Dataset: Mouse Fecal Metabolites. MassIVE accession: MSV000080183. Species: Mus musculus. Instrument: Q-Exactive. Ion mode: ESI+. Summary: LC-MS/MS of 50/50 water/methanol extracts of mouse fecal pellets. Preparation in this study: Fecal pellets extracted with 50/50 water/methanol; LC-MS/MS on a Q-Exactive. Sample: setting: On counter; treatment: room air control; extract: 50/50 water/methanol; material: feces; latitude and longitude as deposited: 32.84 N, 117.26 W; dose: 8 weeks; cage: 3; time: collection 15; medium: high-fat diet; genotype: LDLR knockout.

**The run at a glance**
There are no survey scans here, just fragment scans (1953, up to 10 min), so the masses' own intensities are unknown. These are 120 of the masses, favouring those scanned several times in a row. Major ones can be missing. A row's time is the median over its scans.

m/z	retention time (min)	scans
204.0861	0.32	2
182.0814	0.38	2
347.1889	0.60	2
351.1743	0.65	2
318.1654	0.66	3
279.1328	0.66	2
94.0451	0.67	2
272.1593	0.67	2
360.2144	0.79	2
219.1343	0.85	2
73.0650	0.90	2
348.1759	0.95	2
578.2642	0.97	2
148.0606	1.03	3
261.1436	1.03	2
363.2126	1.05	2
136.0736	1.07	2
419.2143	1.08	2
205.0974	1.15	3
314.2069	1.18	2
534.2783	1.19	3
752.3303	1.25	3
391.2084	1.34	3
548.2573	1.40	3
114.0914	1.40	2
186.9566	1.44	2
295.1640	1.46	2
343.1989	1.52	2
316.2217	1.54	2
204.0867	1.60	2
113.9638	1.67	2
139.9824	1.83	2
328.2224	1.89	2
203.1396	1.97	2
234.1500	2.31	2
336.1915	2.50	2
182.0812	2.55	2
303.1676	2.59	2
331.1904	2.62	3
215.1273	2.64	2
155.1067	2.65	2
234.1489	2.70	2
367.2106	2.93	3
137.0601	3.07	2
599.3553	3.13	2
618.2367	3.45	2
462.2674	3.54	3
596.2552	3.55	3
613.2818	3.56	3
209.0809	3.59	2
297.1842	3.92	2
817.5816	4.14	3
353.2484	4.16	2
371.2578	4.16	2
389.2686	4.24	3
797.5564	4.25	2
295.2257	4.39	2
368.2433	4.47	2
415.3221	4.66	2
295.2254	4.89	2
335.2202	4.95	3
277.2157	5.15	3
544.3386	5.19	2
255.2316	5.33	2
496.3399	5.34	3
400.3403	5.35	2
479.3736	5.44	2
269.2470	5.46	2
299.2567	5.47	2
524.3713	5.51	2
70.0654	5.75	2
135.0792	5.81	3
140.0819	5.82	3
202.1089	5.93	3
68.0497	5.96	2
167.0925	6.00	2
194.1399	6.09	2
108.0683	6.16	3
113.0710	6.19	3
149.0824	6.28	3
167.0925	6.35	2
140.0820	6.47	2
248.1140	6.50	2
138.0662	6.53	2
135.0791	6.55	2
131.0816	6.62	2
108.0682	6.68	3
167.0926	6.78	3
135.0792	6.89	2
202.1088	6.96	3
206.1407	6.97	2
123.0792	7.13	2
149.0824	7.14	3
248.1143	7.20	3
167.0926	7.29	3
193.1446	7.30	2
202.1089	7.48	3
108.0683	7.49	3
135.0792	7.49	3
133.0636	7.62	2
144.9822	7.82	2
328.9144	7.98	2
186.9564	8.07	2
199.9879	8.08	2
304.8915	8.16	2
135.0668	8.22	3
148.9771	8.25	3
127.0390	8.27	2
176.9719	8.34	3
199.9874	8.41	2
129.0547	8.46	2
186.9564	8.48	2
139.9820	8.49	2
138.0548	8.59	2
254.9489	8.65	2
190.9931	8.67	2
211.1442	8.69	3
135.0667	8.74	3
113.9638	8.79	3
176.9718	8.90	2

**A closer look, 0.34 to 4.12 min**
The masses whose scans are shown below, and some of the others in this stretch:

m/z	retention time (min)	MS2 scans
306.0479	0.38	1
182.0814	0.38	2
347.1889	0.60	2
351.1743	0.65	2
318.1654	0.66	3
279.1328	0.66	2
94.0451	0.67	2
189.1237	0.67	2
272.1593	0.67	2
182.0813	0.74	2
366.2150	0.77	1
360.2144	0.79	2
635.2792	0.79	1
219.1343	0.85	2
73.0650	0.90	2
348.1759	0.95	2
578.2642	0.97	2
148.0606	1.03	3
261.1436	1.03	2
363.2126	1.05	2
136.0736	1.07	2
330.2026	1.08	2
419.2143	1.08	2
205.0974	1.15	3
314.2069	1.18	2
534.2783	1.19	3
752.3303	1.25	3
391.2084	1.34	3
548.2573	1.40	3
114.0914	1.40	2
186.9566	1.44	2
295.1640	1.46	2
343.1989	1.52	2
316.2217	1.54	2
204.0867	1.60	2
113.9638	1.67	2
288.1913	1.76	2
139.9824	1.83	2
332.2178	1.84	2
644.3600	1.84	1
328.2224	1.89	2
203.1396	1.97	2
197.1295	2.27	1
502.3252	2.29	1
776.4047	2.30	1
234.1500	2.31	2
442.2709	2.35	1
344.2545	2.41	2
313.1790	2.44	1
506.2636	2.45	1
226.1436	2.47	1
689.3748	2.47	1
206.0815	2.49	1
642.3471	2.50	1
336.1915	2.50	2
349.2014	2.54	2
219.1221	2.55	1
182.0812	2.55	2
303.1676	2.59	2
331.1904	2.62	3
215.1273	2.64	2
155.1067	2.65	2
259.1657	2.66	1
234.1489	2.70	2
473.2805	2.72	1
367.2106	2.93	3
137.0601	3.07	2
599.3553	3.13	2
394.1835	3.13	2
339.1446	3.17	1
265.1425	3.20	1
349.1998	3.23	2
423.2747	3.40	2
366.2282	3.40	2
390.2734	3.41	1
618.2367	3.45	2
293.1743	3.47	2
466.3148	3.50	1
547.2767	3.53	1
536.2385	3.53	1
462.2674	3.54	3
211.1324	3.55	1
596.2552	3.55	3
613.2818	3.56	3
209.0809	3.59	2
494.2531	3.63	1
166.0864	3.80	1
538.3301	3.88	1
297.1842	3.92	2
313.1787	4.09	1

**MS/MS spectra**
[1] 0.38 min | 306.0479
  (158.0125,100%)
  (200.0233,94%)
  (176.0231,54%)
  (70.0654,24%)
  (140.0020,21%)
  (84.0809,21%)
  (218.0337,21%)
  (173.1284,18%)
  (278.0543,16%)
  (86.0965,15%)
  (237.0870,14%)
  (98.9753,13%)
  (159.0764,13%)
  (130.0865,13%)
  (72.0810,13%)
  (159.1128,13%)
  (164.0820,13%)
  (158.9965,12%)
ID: Likely metal adduct ion.

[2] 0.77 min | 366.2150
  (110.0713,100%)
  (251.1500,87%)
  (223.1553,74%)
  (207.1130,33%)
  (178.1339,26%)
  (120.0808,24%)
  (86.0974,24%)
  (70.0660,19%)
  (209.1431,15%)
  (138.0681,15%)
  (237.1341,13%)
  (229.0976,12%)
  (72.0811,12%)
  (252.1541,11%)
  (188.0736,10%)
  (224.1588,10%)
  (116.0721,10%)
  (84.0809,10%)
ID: Tentatively CC(C)CC(N)C(=O)NC(Cc1cnc[nH]1)C(=O)N1CCCC1C(=O)O or a related isomer (C17H27N5O4, [M+H]+).
Fragment ions:
  m/z 70.0660 C4H8N+
  m/z 72.0811 C4H10N+
  m/z 84.0809 C5H10N+
  m/z 86.0974 C5H12N+
  m/z 110.0713 C5H8N3+
  m/z 120.0808 C8H10N+
  m/z 138.0681 C8H10O2+•
  m/z 178.1339 C10H16N3+
  m/z 207.1130 C11H15N2O2+
  m/z 223.1553 C11H19N4O+
  m/z 237.1341 C11H17N4O2+
  m/z 251.1500 C12H19N4O2+

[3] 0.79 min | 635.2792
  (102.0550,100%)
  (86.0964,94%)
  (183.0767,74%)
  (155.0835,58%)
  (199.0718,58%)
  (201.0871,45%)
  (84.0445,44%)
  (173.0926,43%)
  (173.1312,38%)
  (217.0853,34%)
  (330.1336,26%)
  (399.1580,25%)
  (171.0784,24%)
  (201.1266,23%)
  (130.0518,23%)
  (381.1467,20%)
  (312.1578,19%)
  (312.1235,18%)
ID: Low-mass fragments fit 102.0550 C4H8NO2+, 86.0964 C5H12N+, 84.0445 C4H6NO+. No confident formula. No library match.

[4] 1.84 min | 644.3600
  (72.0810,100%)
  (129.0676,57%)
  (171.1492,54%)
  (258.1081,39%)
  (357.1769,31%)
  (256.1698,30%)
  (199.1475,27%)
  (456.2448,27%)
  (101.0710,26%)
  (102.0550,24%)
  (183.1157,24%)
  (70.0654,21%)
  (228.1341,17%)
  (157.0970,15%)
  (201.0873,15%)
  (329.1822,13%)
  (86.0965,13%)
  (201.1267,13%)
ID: C28H50N7O10+; most likely C28H49N7O10 as [M+H]+. No structure assigned. Likely class: Carboxylic acids and derivatives.
Fragment ions:
  m/z 70.0654 C4H8N+
  m/z 72.0810 C4H10N+
  m/z 86.0965 C5H12N+
  m/z 101.0710 C4H9N2O+
  m/z 102.0550 C4H8NO2+
  m/z 157.0970 C7H13N2O2+
  m/z 171.1492 C9H19N2O+
  m/z 183.1157 C14H15+
  m/z 199.1475 C15H19+
  m/z 201.1267 C14H17O+
  m/z 228.1341 C10H18N3O3+
  m/z 256.1698 C17H22NO+
  m/z 456.2448 C20H34N5O7+
Structure candidates for C28H49N7O10 [M+H]+, most likely first:
  CC(NC(=O)C(NC(=O)C(CCC(=O)O)NC(=O)C(C)NC(=O)CNC(=O)C(NC(=O)C(N)C(C)C)C(C)C)C(C)C)C(=O)O (in silico) (0.10)
  other (0.90)

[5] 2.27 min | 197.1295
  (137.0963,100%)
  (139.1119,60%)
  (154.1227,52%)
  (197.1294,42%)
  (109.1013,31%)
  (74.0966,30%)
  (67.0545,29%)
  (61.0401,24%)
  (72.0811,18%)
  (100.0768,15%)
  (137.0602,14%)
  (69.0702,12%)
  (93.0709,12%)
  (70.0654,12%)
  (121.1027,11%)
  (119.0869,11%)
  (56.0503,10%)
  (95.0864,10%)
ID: Tentative composition C10H17N2O2+. This ion alone may not settle the call.
Fragment ions:
  m/z 56.0503 C3H6N+
  m/z 67.0545 C5H7+
  m/z 69.0702 C5H9+
  m/z 70.0654 C4H8N+
  m/z 72.0811 C4H10N+
  m/z 74.0966 C4H12N+
  m/z 93.0709 C7H9+
  m/z 95.0864 C7H11+
  m/z 100.0768 C5H10NO+ (loss of C5H7NO)
  m/z 109.1013 C8H13+ (loss of C2H4N2O2)
  m/z 137.0602 C8H9O2+ (loss of C2H8N2)
  m/z 137.0963 C9H13O+ (loss of CH4N2O)
  m/z 139.1119 C9H15O+ (loss of CH2N2O)
  m/z 154.1227 C9H16NO+ (loss of HNCO)
  m/z 197.1294 precursor

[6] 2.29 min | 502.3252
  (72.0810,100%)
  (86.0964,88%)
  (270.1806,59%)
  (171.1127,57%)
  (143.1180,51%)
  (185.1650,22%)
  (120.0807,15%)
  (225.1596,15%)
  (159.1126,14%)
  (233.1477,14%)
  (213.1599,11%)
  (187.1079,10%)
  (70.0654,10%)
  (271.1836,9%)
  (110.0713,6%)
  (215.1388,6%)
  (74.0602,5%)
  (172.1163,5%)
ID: C23H44N5O7+; most likely C23H43N5O7 as [M+H]+. No structure assigned. Likely class: Carboxylic acids and derivatives.
Fragment ions:
  m/z 70.0654 C4H8N+
  m/z 72.0810 C4H10N+
  m/z 74.0602 C3H8NO+
  m/z 86.0964 C5H12N+
  m/z 110.0713 C5H8N3+
  m/z 120.0807 C8H10N+
  m/z 143.1180 C7H15N2O+
  m/z 159.1126 C7H15N2O2+
  m/z 171.1127 C8H15N2O2+
  m/z 185.1650 C10H21N2O+
  m/z 187.1079 C8H15N2O3+
  m/z 213.1599 C11H21N2O2+
  m/z 215.1388 C10H19N2O3+
  m/z 225.1596 C12H21N2O2+
  m/z 270.1806 C13H24N3O3+

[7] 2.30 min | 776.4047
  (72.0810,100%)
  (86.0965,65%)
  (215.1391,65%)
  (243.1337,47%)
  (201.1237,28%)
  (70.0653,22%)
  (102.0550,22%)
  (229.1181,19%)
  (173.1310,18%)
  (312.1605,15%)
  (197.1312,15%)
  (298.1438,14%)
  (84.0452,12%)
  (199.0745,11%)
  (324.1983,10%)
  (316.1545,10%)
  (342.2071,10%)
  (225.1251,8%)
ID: Low-mass fragments fit 102.0550 C4H8NO2+, 86.0965 C5H12N+, 84.0452 C4H6NO+, 72.0810 C4H10N+, 70.0653 C4H8N+. No confident formula. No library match.

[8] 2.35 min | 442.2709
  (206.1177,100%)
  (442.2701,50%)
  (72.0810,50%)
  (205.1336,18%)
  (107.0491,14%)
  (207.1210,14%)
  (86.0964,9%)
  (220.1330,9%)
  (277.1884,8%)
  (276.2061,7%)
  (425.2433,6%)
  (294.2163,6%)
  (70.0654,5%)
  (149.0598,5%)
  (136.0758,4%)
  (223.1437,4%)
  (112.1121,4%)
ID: C25H36N3O4+; most likely C25H35N3O4 as [M+H]+. No structure assigned. Likely class: Phenols.
Fragment ions:
  m/z 70.0654 C4H8N+
  m/z 72.0810 C4H10N+
  m/z 86.0964 C5H12N+
  m/z 107.0491 C7H7O+
  m/z 136.0758 C8H10NO+
  m/z 149.0598 C9H9O2+
  m/z 205.1336 C12H17N2O+
  m/z 206.1177 C12H16NO2+
  m/z 220.1330 C13H18NO2+
  m/z 276.2061 C16H26N3O+
  m/z 294.2163 C16H28N3O2+
  m/z 425.2433 C25H33N2O4+ (loss of NH3)
  m/z 442.2701 precursor
Structure candidates for C25H35N3O4 [M+H]+, most likely first:
  NCCCCN(CCCNC(=O)CCc1ccc(O)cc1)C(=O)CCc1ccc(O)cc1 (in silico) (0.17)
  O=C(CCc1ccc(O)cc1)NCCCCNCCCNC(=O)CCc1ccc(O)cc1 (in silico) (0.03)
  other (0.80)

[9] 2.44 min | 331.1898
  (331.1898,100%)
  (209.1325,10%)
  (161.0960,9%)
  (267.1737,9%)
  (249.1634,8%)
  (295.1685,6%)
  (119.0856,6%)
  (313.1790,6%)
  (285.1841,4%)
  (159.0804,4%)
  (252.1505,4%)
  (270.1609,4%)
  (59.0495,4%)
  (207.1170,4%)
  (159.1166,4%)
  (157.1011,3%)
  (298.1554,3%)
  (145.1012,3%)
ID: Precursor ion composition C20H27O4+; no structure assigned.
Fragment ions:
  m/z 59.0495 C3H7O+
  m/z 119.0856 C9H11+
  m/z 145.1012 C11H13+
  m/z 157.1011 C12H13+
  m/z 159.0804 C11H11O+
  m/z 159.1166 C12H15+
  m/z 161.0960 C11H13O+
  m/z 209.1325 C16H17+
  m/z 249.1634 C19H21+
  m/z 252.1505 C18H20O+•
  m/z 267.1737 C19H23O+ (loss of CH2O2 + H2O)
  m/z 270.1609 C18H22O2+•
  m/z 285.1841 C19H25O2+ (loss of CH2O2)
  m/z 295.1685 C20H23O2+ (loss of 2 H2O)
  m/z 298.1554 C19H22O3+•
  m/z 313.1790 C20H25O3+ (loss of H2O)
  m/z 331.1898 precursor

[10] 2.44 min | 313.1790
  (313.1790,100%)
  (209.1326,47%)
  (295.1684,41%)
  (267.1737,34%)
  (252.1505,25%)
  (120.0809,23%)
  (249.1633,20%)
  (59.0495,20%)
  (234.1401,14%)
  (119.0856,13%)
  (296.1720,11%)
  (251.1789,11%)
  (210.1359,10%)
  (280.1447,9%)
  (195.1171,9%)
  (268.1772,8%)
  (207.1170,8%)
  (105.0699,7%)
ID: Level 4: C20H25O3+.
Fragment ions:
  m/z 59.0495 C3H7O+
  m/z 105.0699 C8H9+
  m/z 119.0856 C9H11+
  m/z 195.1171 C15H15+
  m/z 207.1170 C16H15+
  m/z 209.1326 C16H17+
  m/z 234.1401 C18H18+•
  m/z 249.1633 C19H21+ (loss of CH2O2 + H2O)
  m/z 251.1789 C19H23+ (loss of CH2O3)
  m/z 252.1505 C18H20O+•
  m/z 267.1737 C19H23O+ (loss of CH2O2)
  m/z 280.1447 C19H20O2+•
  m/z 295.1684 C20H23O2+ (loss of H2O)
  m/z 313.1790 precursor

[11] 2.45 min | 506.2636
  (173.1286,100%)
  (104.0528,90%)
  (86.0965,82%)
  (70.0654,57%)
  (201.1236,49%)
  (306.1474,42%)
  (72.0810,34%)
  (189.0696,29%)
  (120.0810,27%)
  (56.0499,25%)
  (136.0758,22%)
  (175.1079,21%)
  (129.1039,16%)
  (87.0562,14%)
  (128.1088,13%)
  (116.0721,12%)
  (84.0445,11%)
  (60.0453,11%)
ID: Low-mass fragments fit 120.0810 C8H10N+, 87.0562 C3H7N2O+, 86.0965 C5H12N+, 84.0445 C4H6NO+, 72.0810 C4H10N+, 70.0654 C4H8N+, 60.0453 C2H6NO+, 56.0499 C3H6N+. No confident formula. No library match.

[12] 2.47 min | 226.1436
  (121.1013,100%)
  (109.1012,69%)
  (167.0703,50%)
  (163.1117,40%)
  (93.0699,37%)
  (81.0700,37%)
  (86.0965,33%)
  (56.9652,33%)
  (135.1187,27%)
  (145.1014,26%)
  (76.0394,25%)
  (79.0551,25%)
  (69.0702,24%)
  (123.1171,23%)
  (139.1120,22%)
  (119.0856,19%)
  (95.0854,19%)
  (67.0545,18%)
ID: Ion formula C12H20NO3+; adduct and structure open. Likely class: Carboxylic acids and derivatives.
Fragment ions:
  m/z 67.0545 C5H7+
  m/z 69.0702 C5H9+
  m/z 76.0394 C2H6NO2+
  m/z 79.0551 C6H7+
  m/z 81.0700 C6H9+
  m/z 86.0965 C5H12N+
  m/z 93.0699 C7H9+
  m/z 95.0854 C7H11+
  m/z 109.1012 C8H13+
  m/z 119.0856 C9H11+
  m/z 121.1013 C9H13+
  m/z 123.1171 C9H15+
  m/z 139.1120 C9H15O+ (loss of C3H5NO2)
  m/z 145.1014 C11H13+
  m/z 163.1117 C11H15O+ (loss of CH5NO2)
  m/z 167.0703 C9H11O3+ (loss of C3H9N)
Structure candidates for C12H19NO3 [M+H]+, most likely first:
  2-(3,7-dimethylocta-2,6-dienoylamino)acetic acid, CC(C)=CCCC(C)=CC(=O)NCC(=O)O (in silico) (0.12)
  (2-amino-2-oxoethyl) 3,7-dimethylocta-2,6-dienoate, CC(C)=CCCC(C)=CC(=O)OCC(N)=O (0.03)
  2-(2-aminoacetyl)-3,7-dimethylocta-2,6-dienoic acid, CC(C)=CCCC(C)=C(C(=O)O)C(=O)CN (0.03)
  other (0.82)

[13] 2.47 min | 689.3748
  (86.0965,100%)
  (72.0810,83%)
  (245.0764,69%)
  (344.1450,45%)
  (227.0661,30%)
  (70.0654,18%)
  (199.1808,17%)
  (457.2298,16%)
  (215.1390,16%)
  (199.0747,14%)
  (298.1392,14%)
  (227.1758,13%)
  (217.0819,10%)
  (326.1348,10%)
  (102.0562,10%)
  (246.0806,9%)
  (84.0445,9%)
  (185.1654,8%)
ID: Tentative composition C30H53N6O12+.
Fragment ions:
  m/z 70.0654 C4H8N+
  m/z 72.0810 C4H10N+
  m/z 84.0445 C4H6NO+
  m/z 86.0965 C5H12N+
  m/z 185.1654 C10H21N2O+
  m/z 199.0747 C13H11O2+
  m/z 199.1808 C11H23N2O+
  m/z 215.1390 C10H19N2O3+
  m/z 227.1758 C12H23N2O2+
  m/z 298.1392 C13H20N3O5+
  m/z 326.1348 C14H20N3O6+

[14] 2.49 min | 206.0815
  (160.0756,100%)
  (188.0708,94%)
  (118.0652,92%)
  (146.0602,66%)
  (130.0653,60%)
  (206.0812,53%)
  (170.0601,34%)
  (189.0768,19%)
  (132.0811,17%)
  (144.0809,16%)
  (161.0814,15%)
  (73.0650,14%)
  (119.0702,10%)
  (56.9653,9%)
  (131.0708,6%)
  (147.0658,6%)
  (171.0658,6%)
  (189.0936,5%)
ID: C11H11NO3, seen as [M+H]+. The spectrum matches Indolelactic acid, O=C(O)C(O)Cc1c[nH]c2ccccc12 (MSI level 2). Stereochemistry is not determined. Compound class: Organoheterocyclic compounds > Indoles and derivatives.
Fragment ions:
  m/z 118.0652 C8H8N+ from *c1c[nH]c2ccccc12
  m/z 130.0653 C9H8N+ indolylmethyl (quinolinium)
  m/z 132.0811 C9H10N+ from *Cc1c[nH]c2ccccc12
  m/z 144.0809 C10H10N+ (loss of CH2O3)
  m/z 146.0602 C9H8NO+ (loss of C2H4O2)
  m/z 160.0756 C10H10NO+ (loss of CH2O2)
  m/z 170.0601 C11H8NO+ (loss of 2 H2O)
  m/z 188.0708 C11H10NO2+ (loss of H2O)
  m/z 206.0812 precursor

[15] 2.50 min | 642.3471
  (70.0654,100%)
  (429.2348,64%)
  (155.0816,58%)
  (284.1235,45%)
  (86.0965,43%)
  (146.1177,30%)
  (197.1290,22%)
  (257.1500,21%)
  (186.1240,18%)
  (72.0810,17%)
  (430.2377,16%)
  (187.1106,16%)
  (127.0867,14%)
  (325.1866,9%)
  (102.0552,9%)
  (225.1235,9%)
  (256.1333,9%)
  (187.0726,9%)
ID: Tentative composition C32H52NO12+. This spectrum alone may not be enough to confirm it.
Fragment ions:
  m/z 70.0654 C4H8N+
  m/z 72.0810 C4H10N+
  m/z 86.0965 C5H12N+
  m/z 102.0552 C4H8NO2+
  m/z 146.1177 C7H16NO2+
  m/z 187.1106 C13H15O+
  m/z 256.1333 C16H18NO2+
  m/z 284.1235 C14H20O6+•
  m/z 325.1866 C14H29O8+
  m/z 429.2348 C18H37O11+
Structure candidates for C32H51NO12 [M+H]+, most likely first:
  C[N+](C)(C)CC(CC(=O)[O-])OC(=O)CCCCCCCCCCCCc1cc(O)cc(OC2OC(C(=O)O)C(O)C(O)C2O)c1 (in silico) (0.11)
  other (0.89)

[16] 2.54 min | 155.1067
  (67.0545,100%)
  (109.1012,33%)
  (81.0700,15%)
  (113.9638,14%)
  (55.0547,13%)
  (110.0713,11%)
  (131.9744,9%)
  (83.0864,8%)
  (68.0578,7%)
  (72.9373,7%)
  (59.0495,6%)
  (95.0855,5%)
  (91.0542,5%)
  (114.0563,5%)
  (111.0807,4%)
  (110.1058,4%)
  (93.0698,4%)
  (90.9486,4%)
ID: Ion formula C9H15O2+; adduct and structure open. Possibly formed in the source.
Fragment ions:
  m/z 55.0547 C4H7+
  m/z 59.0495 C3H7O+ (loss of C6H8O)
  m/z 67.0545 C5H7+ (loss of C4H8O2)
  m/z 81.0700 C6H9+ (loss of C3H6O2)
  m/z 83.0864 C6H11+ (loss of C3H4O2)
  m/z 91.0542 C7H7+
  m/z 95.0855 C7H11+ (loss of C2H4O2)
  m/z 109.1012 C8H13+ (loss of CH2O2)

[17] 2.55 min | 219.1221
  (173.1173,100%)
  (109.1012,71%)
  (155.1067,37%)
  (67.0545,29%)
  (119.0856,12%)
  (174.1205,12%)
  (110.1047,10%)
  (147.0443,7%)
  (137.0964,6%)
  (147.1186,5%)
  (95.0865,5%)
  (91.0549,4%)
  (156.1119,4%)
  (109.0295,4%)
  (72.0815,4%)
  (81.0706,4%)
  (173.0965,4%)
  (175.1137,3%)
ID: C10H19O5+; most likely C10H18O5 as [M+H]+. No structure assigned.
Fragment ions:
  m/z 67.0545 C5H7+
  m/z 91.0549 C7H7+
  m/z 95.0865 C7H11+
  m/z 109.1012 C8H13+
  m/z 119.0856 C9H11+
  m/z 137.0964 C9H13O+
  m/z 155.1067 C9H15O2+ (loss of CH2O2 + H2O)
  m/z 173.1173 C9H17O3+ (loss of CH2O2)
Structure candidates for C10H18O5 [M+H]+, most likely first:
  2-Hydroxydecanedioic acid, O=C(O)CCCCCCCC(O)C(=O)O (0.44)
  other (0.56)

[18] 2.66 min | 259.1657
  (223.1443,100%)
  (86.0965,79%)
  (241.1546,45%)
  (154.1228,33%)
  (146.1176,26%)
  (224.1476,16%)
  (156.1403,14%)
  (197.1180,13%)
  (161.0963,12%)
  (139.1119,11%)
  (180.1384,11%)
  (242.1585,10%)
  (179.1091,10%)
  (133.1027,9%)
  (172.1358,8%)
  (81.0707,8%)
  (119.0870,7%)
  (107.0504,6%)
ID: Tentative composition C12H23N2O4+.
Fragment ions:
  m/z 81.0707 C6H9+
  m/z 86.0965 C5H12N+
  m/z 139.1119 C9H15O+
  m/z 146.1176 C7H16NO2+
  m/z 154.1228 C9H16NO+
  m/z 161.0963 C11H13O+
  m/z 180.1384 C11H18NO+ (loss of CH5NO3)
  m/z 197.1180 C11H17O3+ (loss of CH6N2O)
  m/z 223.1443 C12H19N2O2+ (loss of 2 H2O)
  m/z 241.1546 C12H21N2O3+ (loss of H2O)

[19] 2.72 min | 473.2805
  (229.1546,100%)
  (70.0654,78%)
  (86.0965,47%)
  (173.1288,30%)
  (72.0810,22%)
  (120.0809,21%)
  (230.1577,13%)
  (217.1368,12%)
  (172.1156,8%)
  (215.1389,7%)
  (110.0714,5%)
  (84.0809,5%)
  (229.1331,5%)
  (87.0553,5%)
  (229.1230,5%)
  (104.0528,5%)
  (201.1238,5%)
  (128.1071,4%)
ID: Low-mass fragments fit 120.0809 C8H10N+, 86.0965 C5H12N+, 84.0809 C5H10N+, 72.0810 C4H10N+, 70.0654 C4H8N+. No confident formula. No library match.

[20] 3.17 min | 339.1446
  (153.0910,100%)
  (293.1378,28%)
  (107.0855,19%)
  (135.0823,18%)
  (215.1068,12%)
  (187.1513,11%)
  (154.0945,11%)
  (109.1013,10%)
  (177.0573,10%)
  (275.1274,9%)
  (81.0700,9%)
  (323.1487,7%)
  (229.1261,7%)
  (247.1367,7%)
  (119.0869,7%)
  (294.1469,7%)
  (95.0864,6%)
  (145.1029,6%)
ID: C17H23O7+; most likely C17H22O7 as [M+H]+. No structure assigned.
Fragment ions:
  m/z 81.0700 C6H9+
  m/z 95.0864 C7H11+
  m/z 107.0855 C8H11+
  m/z 109.1013 C8H13+
  m/z 153.0910 C9H13O2+
  m/z 215.1068 C14H15O2+
  m/z 275.1274 C16H19O4+ (loss of CH2O2 + H2O)
  m/z 293.1378 C16H21O5+ (loss of CH2O2)

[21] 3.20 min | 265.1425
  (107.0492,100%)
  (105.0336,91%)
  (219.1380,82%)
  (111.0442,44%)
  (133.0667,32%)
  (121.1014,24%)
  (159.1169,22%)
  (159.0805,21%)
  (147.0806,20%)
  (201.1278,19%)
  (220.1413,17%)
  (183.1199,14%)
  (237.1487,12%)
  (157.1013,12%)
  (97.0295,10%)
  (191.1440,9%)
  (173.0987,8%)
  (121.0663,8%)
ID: C15H21O4+; most likely C15H20O4 as [M+H]+. No structure assigned.
Fragment ions:
  m/z 97.0295 C5H5O2+
  m/z 105.0336 C7H5O+
  m/z 107.0492 C7H7O+
  m/z 111.0442 C6H7O2+
  m/z 121.1014 C9H13+
  m/z 147.0806 C10H11O+
  m/z 157.1013 C12H13+
  m/z 159.0805 C11H11O+
  m/z 159.1169 C12H15+
  m/z 191.1440 C13H19O+ (loss of C2H2O3)
  m/z 201.1278 C14H17O+ (loss of CH2O2 + H2O)
  m/z 219.1380 C14H19O2+ (loss of CH2O2)
  m/z 237.1487 C14H21O3+ (loss of CO)

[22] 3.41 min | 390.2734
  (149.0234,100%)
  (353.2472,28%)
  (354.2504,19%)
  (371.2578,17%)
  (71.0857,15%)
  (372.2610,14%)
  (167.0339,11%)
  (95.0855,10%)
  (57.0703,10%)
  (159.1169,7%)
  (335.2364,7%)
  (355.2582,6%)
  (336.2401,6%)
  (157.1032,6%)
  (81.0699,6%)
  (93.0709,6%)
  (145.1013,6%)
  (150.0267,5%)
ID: Tentative composition C24H37O4+. What was isolated is the M+1 isotope of that ion.

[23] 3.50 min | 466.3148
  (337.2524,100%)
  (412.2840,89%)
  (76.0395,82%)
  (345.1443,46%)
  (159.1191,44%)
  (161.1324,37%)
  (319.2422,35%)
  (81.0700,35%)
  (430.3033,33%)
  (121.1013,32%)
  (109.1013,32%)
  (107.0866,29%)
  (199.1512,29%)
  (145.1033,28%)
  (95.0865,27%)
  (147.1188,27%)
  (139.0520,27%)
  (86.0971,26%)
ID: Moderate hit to glycocholic acid, CC(CCC(=O)NCC(=O)O)C1CCC2C3C(O)CC4CC(O)CCC4(C)C3CC(O)C12C; C26H43NO6 as [M+H]+. The formula is firmer than the structure. Ambiguous: glycohyocholic acid (CC(CCC(=O)NCC(=O)O)C1CCC2C3C(O)C(O)C4CC(O)CCC4(C)C3CCC12C) fits too. Compound class: Lipids and lipid-like molecules / Steroids and steroid derivatives.
Fragment ions:
  m/z 76.0395 C2H6NO2+
  m/z 81.0700 C6H9+
  m/z 95.0865 C7H11+
  m/z 107.0866 C8H11+
  m/z 109.1013 C8H13+
  m/z 121.1013 C9H13+
  m/z 161.1324 C12H17+
  m/z 319.2422 C24H31+
  m/z 337.2524 C24H33O+
  m/z 412.2840 C26H38NO3+ (loss of 3 H2O)

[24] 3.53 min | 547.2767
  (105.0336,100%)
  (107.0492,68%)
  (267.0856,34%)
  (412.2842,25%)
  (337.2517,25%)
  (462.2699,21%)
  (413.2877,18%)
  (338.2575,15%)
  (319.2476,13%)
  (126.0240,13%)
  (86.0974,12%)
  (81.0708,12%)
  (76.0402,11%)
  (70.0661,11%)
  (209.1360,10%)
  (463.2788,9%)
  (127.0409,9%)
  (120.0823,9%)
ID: Tentative composition C26H44NO9S+. What was isolated is the M+1 isotope of that ion.

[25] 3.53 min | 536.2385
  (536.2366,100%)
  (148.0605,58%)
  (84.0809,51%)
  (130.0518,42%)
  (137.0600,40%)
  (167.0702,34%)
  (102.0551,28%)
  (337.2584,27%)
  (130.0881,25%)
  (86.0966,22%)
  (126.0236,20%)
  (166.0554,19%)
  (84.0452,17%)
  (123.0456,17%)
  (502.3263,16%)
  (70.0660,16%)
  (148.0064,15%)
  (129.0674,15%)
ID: Low-mass fragments fit 102.0551 C4H8NO2+, 86.0966 C5H12N+, 84.0809 C5H10N+, 84.0452 C4H6NO+, 70.0660 C4H8N+. Formula candidates: C25H40NNaO8P+ 0.27. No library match.

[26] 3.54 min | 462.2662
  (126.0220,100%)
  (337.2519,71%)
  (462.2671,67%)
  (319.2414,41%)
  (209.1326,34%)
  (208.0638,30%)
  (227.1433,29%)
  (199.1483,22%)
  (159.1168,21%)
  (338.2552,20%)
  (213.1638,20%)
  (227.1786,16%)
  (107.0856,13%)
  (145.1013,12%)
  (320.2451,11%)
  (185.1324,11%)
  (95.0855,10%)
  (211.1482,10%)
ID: Tentative composition C26H40NO4S+.
Fragment ions:
  m/z 95.0855 C7H11+
  m/z 107.0856 C8H11+
  m/z 126.0220 C2H8NO3S+
  m/z 145.1013 C11H13+
  m/z 159.1168 C12H15+
  m/z 185.1324 C14H17+
  m/z 199.1483 C15H19+
  m/z 208.0638 C7H14NO4S+
  m/z 209.1326 C16H17+
  m/z 211.1482 C16H19+
  m/z 213.1638 C16H21+
  m/z 227.1433 C16H19O+
  m/z 227.1786 C17H23+
  m/z 319.2414 C24H31+
  m/z 337.2519 C24H33O+
  m/z 462.2671 precursor

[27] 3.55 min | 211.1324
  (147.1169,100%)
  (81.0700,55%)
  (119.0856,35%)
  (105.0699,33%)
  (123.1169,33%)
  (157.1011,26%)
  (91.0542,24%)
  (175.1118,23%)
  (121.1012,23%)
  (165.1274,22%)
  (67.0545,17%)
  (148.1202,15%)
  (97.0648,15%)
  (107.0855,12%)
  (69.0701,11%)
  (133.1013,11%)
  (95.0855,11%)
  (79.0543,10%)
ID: A weak lead: FA 12:2;O2, C12H20O4, [M+H-H2O]+.
Fragment ions:
  m/z 67.0545 C5H7+
  m/z 69.0701 C5H9+
  m/z 79.0543 C6H7+
  m/z 81.0700 C6H9+
  m/z 91.0542 C7H7+
  m/z 95.0855 C7H11+
  m/z 97.0648 C6H9O+
  m/z 105.0699 C8H9+
  m/z 107.0855 C8H11+
  m/z 119.0856 C9H11+ (loss of C3H8O3)
  m/z 121.1012 C9H13+ (loss of C3H6O3)
  m/z 123.1169 C9H15+ (loss of C3H4O3)
  m/z 133.1013 C10H13+ (loss of C2H6O3)
  m/z 147.1169 C11H15+ (loss of CH2O2 + H2O)
  m/z 157.1011 C12H13+ (loss of 3 H2O)
  m/z 165.1274 C11H17O+ (loss of CH2O2)
  m/z 175.1118 C12H15O+ (loss of 2 H2O)

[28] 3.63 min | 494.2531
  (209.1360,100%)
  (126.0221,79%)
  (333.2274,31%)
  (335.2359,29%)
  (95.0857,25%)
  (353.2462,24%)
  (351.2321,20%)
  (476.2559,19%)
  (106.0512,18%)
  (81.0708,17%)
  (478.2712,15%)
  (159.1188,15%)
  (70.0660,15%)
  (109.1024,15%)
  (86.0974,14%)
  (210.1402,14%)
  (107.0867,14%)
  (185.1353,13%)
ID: Tentative composition C26H40NO6S+.
Fragment ions:
  m/z 70.0660 C4H8N+
  m/z 81.0708 C6H9+
  m/z 86.0974 C5H12N+
  m/z 95.0857 C7H11+
  m/z 107.0867 C8H11+
  m/z 126.0221 C2H8NO3S+
  m/z 185.1353 C11H21S+
  m/z 209.1360 C13H21S+
  m/z 333.2274 C17H33O6+
  m/z 335.2359 C24H31O+
  m/z 351.2321 C24H31O2+
  m/z 353.2462 C24H33O2+

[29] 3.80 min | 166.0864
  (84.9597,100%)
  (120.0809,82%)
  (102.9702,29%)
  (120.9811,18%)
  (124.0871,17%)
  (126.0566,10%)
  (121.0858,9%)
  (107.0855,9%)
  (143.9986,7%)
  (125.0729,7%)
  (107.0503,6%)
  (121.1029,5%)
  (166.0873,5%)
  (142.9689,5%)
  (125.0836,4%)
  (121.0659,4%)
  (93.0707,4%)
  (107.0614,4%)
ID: Ion formula C9H12NO2+; adduct and structure open. Some main peaks are unassigned, so the spectrum may be mixed.

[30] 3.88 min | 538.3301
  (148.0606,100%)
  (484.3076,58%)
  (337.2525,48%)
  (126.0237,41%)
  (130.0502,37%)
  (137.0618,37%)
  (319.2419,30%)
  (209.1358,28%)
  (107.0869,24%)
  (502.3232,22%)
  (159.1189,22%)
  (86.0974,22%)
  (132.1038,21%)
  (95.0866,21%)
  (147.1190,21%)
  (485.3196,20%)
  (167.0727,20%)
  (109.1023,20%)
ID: Low-mass fragments fit 130.0502 C5H8NO3+, 109.1023 C8H13+, 95.0866 C7H11+, 86.0974 C5H12N+. No confident formula. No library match.

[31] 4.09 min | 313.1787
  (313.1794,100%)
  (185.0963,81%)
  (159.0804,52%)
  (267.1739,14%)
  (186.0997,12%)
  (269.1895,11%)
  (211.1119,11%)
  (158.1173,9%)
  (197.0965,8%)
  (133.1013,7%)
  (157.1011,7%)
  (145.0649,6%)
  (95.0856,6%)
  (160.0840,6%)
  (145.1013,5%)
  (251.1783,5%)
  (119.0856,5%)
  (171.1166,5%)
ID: C20H25O3+; most likely C20H24O3 as [M+H]+. No structure assigned. Likely class: Prenol lipids.
Fragment ions:
  m/z 95.0856 C7H11+
  m/z 119.0856 C9H11+
  m/z 133.1013 C10H13+
  m/z 145.0649 C10H9O+
  m/z 145.1013 C11H13+
  m/z 157.1011 C12H13+
  m/z 159.0804 C11H11O+
  m/z 171.1166 C13H15+
  m/z 185.0963 C13H13O+
  m/z 197.0965 C14H13O+
  m/z 211.1119 C15H15O+
  m/z 251.1783 C19H23+ (loss of CH2O3)
  m/z 267.1739 C19H23O+ (loss of CH2O2)
  m/z 269.1895 C19H25O+ (loss of CO2)
  m/z 313.1794 precursor
Structure candidates, most likely first:
  C=C(C)c1ccc2c(c1)C(=O)CC1C(C)(C(=O)O)CCCC21C as [M+H]+ (in silico) (0.09)
  15-Hydroxy-7-oxodehydroabietic acid, CC(C)(O)c1ccc2c(c1)C(=O)CC1C(C)(C(=O)O)CCCC21C as [M+H-H2O]+ (0.08)
  other (0.83)

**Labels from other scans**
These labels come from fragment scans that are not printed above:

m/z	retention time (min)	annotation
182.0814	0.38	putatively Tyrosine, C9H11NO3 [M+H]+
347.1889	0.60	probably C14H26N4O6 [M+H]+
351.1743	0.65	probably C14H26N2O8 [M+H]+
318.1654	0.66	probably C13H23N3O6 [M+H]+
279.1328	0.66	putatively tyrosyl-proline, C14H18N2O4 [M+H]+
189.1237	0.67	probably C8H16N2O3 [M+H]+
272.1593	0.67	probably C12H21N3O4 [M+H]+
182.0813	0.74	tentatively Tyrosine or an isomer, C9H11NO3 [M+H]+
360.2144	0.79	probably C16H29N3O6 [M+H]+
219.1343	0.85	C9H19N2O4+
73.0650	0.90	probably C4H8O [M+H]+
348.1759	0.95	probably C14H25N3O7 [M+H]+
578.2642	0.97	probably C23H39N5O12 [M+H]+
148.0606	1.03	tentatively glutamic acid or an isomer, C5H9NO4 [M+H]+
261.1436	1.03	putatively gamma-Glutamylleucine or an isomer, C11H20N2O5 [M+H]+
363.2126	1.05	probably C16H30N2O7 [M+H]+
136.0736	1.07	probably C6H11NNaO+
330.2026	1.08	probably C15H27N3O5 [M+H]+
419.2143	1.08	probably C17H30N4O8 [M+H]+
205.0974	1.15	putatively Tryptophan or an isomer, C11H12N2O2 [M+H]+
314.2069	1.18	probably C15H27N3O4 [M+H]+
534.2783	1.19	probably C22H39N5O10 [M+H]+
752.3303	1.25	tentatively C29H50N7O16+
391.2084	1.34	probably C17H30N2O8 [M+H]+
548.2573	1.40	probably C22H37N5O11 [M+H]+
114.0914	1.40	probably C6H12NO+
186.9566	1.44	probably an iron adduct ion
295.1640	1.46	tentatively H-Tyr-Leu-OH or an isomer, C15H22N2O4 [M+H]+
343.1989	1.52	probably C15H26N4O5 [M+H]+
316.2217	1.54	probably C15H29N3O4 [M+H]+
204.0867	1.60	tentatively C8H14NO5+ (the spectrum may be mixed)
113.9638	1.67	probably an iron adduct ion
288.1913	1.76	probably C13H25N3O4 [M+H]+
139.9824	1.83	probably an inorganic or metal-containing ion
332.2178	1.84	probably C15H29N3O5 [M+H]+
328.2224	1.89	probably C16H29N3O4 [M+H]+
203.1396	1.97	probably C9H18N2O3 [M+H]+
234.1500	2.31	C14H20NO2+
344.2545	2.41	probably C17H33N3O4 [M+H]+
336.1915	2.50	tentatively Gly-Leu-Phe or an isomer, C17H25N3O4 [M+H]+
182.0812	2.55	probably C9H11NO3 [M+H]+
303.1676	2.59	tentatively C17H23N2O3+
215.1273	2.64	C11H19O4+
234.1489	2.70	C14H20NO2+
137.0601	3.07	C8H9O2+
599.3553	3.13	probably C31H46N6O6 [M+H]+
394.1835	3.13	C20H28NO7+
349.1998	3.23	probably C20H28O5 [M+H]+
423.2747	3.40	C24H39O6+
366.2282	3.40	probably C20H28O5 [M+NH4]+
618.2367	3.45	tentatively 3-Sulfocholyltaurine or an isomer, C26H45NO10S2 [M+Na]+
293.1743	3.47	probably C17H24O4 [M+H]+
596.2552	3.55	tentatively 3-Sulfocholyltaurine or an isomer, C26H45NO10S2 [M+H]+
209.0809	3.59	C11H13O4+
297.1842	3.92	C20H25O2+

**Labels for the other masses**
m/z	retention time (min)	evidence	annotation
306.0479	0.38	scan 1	probably a metal adduct ion
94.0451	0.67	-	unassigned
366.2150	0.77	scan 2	tentatively CC(C)CC(N)C(=O)NC(Cc1cnc[nH]1)C(=O)N1CCCC1C(=O)O or an isomer, C17H27N5O4 [M+H]+
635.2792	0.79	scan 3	unassigned
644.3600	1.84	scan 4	probably C28H49N7O10 [M+H]+
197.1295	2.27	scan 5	tentatively C10H17N2O2+
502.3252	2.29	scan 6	probably C23H43N5O7 [M+H]+
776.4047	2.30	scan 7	unassigned
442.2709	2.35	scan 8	probably C25H35N3O4 [M+H]+
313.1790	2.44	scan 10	C20H25O3+
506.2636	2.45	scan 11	unassigned
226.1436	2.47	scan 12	C12H20NO3+
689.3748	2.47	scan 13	tentatively C30H53N6O12+
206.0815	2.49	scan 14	putatively Indolelactic acid, C11H11NO3 [M+H]+
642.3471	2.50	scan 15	tentatively C32H52NO12+
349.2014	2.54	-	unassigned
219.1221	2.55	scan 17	probably C10H18O5 [M+H]+
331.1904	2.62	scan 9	C20H27O4+
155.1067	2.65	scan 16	C9H15O2+
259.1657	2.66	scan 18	tentatively C12H23N2O4+
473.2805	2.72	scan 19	unassigned
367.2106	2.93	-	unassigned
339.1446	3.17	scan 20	probably C17H22O7 [M+H]+
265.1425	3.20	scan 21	probably C15H20O4 [M+H]+
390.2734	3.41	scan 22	perhaps an isotope peak of C24H37O4+
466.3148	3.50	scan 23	tentatively glycocholic acid or an isomer, C26H43NO6 [M+H]+
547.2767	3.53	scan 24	perhaps an isotope peak of C26H44NO9S+
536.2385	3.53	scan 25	unassigned
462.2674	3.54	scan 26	tentatively C26H40NO4S+
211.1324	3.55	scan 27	tentatively FA 12:2;O2, C12H20O4 [M+H-H2O]+
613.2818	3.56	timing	probably [M+NH4]+ of the molecule that gives 596.2552 (tentatively 3-Sulfocholyltaurine or an isomer)
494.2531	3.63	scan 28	tentatively C26H40NO6S+
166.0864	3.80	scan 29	probably C9H12NO2+ (the spectrum may be mixed)
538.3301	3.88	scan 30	unassigned
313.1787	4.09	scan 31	probably C20H24O3 [M+H]+

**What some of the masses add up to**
- At 3.55 min, 2 masses probably come from one molecule, tentatively 3-Sulfocholyltaurine or an isomer (C26H45NO10S2): 596.2552 [M+H]+ and 613.2818 [M+NH4]+.